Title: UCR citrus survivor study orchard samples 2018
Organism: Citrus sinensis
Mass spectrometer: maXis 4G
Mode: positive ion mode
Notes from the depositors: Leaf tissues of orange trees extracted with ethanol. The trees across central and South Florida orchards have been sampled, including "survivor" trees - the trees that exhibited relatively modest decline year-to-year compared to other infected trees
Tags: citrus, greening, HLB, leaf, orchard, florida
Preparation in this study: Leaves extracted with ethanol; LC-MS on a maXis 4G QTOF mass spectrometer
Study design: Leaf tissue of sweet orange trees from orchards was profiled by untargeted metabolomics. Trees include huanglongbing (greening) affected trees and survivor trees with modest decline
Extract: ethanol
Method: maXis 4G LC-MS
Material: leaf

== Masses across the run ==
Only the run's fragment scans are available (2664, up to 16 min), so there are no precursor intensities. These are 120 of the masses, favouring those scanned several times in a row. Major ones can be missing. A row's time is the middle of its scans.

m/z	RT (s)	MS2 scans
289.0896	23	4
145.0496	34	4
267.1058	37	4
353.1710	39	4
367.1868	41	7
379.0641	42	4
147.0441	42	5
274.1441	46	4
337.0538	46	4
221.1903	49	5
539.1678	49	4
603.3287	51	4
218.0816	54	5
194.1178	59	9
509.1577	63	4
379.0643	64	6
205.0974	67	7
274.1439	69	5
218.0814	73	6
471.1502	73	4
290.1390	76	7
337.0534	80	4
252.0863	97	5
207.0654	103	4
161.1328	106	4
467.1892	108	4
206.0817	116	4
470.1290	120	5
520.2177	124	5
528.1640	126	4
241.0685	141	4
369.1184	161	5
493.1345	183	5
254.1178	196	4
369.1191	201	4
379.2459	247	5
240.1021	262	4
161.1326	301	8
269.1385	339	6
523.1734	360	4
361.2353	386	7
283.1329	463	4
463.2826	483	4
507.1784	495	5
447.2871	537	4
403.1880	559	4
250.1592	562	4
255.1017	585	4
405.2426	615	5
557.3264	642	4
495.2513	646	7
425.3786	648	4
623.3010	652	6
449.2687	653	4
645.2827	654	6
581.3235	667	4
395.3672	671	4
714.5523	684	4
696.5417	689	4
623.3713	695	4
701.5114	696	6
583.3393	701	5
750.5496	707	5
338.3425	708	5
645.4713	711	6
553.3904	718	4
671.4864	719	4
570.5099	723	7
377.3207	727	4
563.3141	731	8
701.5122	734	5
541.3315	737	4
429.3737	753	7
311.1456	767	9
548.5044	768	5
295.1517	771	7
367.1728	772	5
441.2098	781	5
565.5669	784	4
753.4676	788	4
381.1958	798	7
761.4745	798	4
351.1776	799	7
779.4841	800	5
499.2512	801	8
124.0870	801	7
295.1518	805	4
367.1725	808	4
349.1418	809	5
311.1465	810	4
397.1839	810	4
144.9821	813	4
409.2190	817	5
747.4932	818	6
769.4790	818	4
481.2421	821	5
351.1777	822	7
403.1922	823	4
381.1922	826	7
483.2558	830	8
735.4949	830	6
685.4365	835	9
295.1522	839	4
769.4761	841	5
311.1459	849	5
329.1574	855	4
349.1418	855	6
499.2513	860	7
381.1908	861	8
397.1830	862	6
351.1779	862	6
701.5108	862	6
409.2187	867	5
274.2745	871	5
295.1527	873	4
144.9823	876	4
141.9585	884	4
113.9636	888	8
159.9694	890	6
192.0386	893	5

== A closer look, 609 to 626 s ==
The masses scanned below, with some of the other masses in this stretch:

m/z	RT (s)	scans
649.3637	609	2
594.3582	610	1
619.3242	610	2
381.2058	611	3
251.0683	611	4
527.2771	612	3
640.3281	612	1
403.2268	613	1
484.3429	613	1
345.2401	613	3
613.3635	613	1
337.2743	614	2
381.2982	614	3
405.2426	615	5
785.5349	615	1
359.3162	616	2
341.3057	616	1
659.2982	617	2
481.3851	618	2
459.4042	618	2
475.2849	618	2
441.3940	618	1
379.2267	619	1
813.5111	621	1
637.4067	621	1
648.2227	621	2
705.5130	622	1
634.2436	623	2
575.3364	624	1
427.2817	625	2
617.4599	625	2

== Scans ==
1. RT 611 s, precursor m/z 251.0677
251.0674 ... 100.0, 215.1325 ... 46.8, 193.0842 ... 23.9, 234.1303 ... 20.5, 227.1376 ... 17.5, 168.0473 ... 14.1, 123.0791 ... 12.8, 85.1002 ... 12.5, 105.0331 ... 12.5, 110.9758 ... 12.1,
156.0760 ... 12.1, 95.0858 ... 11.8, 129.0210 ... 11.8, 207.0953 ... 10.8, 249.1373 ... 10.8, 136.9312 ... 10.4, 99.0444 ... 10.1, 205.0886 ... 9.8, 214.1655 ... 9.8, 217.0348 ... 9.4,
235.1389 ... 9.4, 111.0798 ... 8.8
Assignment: Low-mass fragments fit 99.0444 C5H7O2+, 95.0858 C7H11+.

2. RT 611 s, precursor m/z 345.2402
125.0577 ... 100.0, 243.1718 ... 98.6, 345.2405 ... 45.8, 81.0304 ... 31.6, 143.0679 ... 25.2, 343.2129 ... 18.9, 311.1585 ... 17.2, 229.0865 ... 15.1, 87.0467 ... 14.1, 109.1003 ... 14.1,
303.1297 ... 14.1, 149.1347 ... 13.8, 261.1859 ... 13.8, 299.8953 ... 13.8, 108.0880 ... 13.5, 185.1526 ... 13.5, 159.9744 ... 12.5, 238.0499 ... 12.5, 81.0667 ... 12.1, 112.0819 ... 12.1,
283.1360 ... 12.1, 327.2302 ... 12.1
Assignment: Neutral losses: H2O to 327.2302.

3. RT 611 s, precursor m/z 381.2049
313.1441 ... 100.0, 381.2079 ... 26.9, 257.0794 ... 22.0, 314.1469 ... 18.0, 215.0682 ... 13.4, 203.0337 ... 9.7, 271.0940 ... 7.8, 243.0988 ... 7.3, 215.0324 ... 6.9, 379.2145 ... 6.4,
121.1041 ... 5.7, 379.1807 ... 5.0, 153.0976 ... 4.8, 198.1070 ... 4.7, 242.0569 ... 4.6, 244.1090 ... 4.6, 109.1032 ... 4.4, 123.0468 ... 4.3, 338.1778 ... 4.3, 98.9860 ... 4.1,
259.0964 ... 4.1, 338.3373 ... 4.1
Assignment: Ion C24H29O4+, likely [M+H]+ of C24H28O4; structure open. A better scan would help confirm this. Estimated probability 0.76.
Annotated peaks:
  381.2079 C24H29O4+ (precursor)
  313.1441 C19H21O4+ (loss of C5H8)
  259.0964 C15H15O4+ (loss of C9H14)
  203.0337 C11H7O4+ (loss of C13H22)

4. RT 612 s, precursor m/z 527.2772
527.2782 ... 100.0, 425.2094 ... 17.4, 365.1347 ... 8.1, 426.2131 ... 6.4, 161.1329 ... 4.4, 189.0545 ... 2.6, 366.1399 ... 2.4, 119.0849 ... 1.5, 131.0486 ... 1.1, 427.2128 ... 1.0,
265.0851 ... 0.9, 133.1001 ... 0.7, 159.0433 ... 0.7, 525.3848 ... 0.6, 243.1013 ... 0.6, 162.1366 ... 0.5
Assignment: Low-mass fragments fit 161.1329 C12H17+, 119.0849 C9H11+.

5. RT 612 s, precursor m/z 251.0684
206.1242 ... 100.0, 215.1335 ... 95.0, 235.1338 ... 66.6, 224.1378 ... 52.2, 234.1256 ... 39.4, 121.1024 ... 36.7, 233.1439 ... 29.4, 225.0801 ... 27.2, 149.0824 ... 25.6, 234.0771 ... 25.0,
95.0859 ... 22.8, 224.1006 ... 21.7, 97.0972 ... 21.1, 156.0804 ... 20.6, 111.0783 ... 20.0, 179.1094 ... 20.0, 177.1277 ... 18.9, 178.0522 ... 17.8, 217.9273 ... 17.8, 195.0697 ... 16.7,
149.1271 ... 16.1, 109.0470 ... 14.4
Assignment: Low-mass fragments fit 149.0824 C7H9N4+, 95.0859 C7H11+.

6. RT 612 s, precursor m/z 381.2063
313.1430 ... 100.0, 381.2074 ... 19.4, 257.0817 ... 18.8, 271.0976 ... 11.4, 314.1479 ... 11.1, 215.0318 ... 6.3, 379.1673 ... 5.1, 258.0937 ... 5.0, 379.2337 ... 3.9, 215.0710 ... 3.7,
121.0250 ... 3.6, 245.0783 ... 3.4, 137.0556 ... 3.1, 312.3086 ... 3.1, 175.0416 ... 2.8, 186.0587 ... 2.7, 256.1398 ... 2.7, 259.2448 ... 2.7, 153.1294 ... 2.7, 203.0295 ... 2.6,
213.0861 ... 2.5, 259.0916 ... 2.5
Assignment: Ion C24H29O4+, likely [M+H]+ of C24H28O4; structure open. A better scan would help confirm this. Estimated probability 0.87.
Annotated peaks:
  381.2074 C24H29O4+ (precursor)
  313.1430 C19H21O4+ (loss of C5H8)
  257.0817 C15H13O4+ (loss of C9H16)

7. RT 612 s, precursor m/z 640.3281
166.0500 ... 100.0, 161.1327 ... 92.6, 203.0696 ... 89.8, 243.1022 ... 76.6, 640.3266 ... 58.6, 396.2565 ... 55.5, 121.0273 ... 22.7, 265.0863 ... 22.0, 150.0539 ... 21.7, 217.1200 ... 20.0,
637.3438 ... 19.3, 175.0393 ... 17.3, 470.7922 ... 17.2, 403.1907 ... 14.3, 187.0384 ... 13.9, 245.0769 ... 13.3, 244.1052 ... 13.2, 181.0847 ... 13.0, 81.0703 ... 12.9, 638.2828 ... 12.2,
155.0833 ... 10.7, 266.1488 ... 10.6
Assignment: Low-mass fragments fit 161.1327 C12H17+, 81.0703 C6H9+.

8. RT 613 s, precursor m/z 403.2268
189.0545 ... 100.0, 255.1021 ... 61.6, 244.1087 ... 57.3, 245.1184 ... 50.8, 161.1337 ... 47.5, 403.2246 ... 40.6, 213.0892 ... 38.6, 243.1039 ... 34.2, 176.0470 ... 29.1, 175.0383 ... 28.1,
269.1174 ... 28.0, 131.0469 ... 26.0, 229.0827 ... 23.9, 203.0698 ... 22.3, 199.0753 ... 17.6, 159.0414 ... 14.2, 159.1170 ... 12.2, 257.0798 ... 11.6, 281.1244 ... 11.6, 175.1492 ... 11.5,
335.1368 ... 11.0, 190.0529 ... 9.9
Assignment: Low-mass fragments fit 159.1170 C12H15+.

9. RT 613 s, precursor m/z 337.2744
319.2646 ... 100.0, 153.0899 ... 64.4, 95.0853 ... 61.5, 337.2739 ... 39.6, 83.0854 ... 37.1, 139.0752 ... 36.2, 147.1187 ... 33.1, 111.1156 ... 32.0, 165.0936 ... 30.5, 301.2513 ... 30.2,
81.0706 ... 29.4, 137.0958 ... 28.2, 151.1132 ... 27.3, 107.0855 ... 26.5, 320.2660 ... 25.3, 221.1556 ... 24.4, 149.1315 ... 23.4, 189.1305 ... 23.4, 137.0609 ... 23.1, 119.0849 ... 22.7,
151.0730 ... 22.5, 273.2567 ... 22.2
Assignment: The ion is C21H37O3+. A better scan would help confirm this.

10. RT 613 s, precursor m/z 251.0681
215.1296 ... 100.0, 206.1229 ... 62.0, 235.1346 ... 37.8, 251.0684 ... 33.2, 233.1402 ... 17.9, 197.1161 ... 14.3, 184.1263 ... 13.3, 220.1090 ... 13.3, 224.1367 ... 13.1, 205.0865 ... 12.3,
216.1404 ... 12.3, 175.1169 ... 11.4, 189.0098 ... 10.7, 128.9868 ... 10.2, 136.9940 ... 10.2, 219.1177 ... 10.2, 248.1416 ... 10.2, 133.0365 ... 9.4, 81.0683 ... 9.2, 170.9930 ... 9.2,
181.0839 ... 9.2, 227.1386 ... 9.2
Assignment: The ion is C14H12NaO3+. This ion alone may not settle the call. Some main peaks are unassigned, so the spectrum may be mixed.

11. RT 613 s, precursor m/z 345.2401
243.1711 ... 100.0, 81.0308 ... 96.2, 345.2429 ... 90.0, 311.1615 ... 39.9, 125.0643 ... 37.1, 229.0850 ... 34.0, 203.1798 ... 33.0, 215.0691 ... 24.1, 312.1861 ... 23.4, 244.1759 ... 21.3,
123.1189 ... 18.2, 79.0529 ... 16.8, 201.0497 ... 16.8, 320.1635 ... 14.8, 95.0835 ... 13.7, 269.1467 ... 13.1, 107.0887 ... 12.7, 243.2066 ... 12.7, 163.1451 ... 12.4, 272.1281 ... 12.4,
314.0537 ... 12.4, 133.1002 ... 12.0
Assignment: Unknown.

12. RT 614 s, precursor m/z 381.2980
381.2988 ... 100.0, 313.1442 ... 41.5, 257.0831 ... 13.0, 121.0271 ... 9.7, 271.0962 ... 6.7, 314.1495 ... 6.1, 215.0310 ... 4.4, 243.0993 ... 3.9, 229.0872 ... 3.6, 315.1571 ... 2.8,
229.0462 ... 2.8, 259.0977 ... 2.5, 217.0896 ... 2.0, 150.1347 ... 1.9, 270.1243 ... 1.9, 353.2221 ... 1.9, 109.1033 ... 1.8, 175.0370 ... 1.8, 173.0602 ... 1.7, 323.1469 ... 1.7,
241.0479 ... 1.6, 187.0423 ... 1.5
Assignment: The ion is C21H42NaO4+. This ion alone may not settle the call.

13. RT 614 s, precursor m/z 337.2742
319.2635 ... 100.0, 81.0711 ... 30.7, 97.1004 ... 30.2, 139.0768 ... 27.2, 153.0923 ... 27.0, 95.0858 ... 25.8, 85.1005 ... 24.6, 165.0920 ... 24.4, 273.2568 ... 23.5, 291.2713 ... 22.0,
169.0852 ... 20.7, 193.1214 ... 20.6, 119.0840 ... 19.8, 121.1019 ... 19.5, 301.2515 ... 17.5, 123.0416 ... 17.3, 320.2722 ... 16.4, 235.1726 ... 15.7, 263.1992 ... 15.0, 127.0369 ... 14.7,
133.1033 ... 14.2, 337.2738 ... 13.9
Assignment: [M+H]+ of C21H36O3; best candidate, uncertain: Pregnanetriol, CC(O)C1(O)CCC2C3CCC4CC(O)CCC4(C)C3CCC21C.

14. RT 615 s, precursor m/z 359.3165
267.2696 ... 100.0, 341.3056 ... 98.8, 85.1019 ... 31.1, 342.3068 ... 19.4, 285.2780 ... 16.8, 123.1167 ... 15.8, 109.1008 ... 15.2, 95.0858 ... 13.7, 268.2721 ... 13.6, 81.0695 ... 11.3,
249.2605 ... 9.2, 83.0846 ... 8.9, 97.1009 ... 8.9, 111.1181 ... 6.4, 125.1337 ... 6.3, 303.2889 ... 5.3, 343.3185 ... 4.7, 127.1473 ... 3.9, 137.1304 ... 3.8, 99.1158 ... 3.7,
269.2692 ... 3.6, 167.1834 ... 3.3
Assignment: Likely the lipid MG 18:0 (C21H42O4, [M+H]+). Estimated probability 0.76.
Annotated peaks:
  341.3056 C21H41O3+ (loss of H2O)
  303.2889 C18H39O3+ (loss of C3H4O)
  285.2780 C18H37O2+ (loss of C3H6O2)
  123.1167 C9H15+
  109.1008 C8H13+
  97.1009 C7H13+
  95.0858 C7H11+
  85.1019 C6H13+
  83.0846 C6H11+
  81.0695 C6H9+

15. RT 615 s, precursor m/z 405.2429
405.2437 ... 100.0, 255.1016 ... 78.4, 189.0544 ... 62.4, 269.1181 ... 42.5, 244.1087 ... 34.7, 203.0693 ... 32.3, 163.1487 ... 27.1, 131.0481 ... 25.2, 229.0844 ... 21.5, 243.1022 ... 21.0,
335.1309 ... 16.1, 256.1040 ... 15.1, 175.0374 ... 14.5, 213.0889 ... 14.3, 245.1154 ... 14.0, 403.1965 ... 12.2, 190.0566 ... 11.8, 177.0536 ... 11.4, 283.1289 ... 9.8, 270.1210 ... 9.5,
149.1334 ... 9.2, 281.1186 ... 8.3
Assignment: Not annotated.

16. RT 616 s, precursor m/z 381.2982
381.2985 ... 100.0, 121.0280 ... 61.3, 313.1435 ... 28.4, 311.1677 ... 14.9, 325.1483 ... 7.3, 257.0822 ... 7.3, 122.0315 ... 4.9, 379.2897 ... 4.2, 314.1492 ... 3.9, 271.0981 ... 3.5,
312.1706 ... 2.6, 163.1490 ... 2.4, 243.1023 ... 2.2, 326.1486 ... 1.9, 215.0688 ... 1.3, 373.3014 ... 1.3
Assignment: Comes out with scan 14, and together they fit one molecule, C21H42O4, as [M+H]+ there and [M+Na]+ here. That would make the ion C21H42NaO4+.

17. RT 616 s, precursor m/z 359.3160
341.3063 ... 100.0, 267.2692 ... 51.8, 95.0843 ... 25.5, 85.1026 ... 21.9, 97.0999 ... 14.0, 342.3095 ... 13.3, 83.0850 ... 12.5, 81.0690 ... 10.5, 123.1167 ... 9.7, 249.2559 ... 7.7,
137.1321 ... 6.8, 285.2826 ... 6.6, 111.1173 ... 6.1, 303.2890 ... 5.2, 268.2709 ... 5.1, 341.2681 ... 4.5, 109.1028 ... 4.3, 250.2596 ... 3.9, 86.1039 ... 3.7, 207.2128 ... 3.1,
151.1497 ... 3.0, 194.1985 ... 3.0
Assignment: The ion is C21H43O4+. A better scan would help confirm this.

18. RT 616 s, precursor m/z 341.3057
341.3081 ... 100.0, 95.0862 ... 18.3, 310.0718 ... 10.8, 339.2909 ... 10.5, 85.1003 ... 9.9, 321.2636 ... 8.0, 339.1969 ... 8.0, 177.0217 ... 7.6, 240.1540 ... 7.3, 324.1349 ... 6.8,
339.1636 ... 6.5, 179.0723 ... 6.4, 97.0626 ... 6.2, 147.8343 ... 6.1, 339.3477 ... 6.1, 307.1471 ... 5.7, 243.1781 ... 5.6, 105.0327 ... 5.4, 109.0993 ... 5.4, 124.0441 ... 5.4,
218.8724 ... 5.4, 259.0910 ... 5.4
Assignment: Not annotated.

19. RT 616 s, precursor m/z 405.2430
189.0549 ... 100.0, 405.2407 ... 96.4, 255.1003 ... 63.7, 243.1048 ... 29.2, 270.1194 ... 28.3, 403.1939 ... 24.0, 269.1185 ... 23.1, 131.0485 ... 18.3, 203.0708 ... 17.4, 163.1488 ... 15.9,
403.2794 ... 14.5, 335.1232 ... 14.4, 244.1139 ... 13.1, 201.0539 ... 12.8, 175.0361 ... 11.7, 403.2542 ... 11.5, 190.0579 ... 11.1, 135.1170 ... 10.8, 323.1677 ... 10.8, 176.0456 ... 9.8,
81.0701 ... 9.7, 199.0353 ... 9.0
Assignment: Low-mass fragments fit 135.1170 C10H15+, 81.0701 C6H9+.

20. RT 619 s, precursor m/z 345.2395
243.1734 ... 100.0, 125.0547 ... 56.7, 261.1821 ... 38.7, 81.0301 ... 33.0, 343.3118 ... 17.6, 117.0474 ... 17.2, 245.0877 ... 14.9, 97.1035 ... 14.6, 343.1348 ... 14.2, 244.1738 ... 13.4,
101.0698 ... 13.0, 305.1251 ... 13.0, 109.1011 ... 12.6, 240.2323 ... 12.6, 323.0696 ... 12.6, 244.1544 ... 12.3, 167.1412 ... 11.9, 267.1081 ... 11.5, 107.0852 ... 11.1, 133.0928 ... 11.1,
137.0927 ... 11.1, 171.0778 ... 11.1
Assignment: Ion formula probably C20H34NaO3+. A better scan would help confirm this.

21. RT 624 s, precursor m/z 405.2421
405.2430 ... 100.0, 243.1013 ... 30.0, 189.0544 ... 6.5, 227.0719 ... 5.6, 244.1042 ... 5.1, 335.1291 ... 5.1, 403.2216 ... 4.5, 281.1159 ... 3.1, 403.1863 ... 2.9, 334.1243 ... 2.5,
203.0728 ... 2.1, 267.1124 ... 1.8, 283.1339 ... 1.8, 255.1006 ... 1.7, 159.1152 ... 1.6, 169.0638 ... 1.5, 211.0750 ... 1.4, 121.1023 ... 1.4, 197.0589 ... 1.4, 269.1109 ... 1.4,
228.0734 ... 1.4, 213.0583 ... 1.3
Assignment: Candidate ion formulas, none certain: C19H37N2O5S+, score 0.13.

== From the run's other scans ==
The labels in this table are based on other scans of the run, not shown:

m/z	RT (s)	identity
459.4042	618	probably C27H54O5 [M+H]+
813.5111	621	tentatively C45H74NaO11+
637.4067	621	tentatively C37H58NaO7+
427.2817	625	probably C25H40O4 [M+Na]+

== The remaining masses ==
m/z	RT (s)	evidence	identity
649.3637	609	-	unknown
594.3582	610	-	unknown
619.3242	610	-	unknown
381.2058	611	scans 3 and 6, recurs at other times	probably C24H28O4 [M+H]+ (perhaps background, or a peak's tail)
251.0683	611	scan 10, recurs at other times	probably C14H12NaO3+ (the spectrum may be mixed) (perhaps background, or a peak's tail)
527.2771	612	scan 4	unknown
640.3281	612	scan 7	unknown
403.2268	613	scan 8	unknown
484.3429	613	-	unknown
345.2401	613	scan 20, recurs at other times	tentatively C20H34NaO3+ (perhaps background, or a peak's tail)
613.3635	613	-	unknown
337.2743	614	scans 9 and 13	tentatively Pregnanetriol, C21H36O3 [M+H]+
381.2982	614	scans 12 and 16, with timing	probably [M+Na]+ of the molecule that gives 359.3162 (likely MG 18:0)
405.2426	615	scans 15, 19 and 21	unknown
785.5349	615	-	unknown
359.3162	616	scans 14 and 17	likely MG 18:0, C21H42O4 [M+H]+
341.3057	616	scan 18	unknown
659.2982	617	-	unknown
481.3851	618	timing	probably [M+Na]+ of the molecule that gives 459.4042 (C27H54O5)
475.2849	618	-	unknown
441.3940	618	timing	probably [M+H-H2O]+ of the molecule that gives 459.4042 (C27H54O5)
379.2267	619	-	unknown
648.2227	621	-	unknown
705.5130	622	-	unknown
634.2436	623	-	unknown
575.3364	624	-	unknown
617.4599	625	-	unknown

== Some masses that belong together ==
- At 616 s, 2 masses probably come from one molecule, likely MG 18:0 (C21H42O4): 359.3162 [M+H]+ and 381.2982 [M+Na]+.
- At 618 s, 3 masses probably come from one molecule, C27H54O5: 459.4042 [M+H]+, 481.3851 [M+Na]+ and 441.3940 [M+H-H2O]+.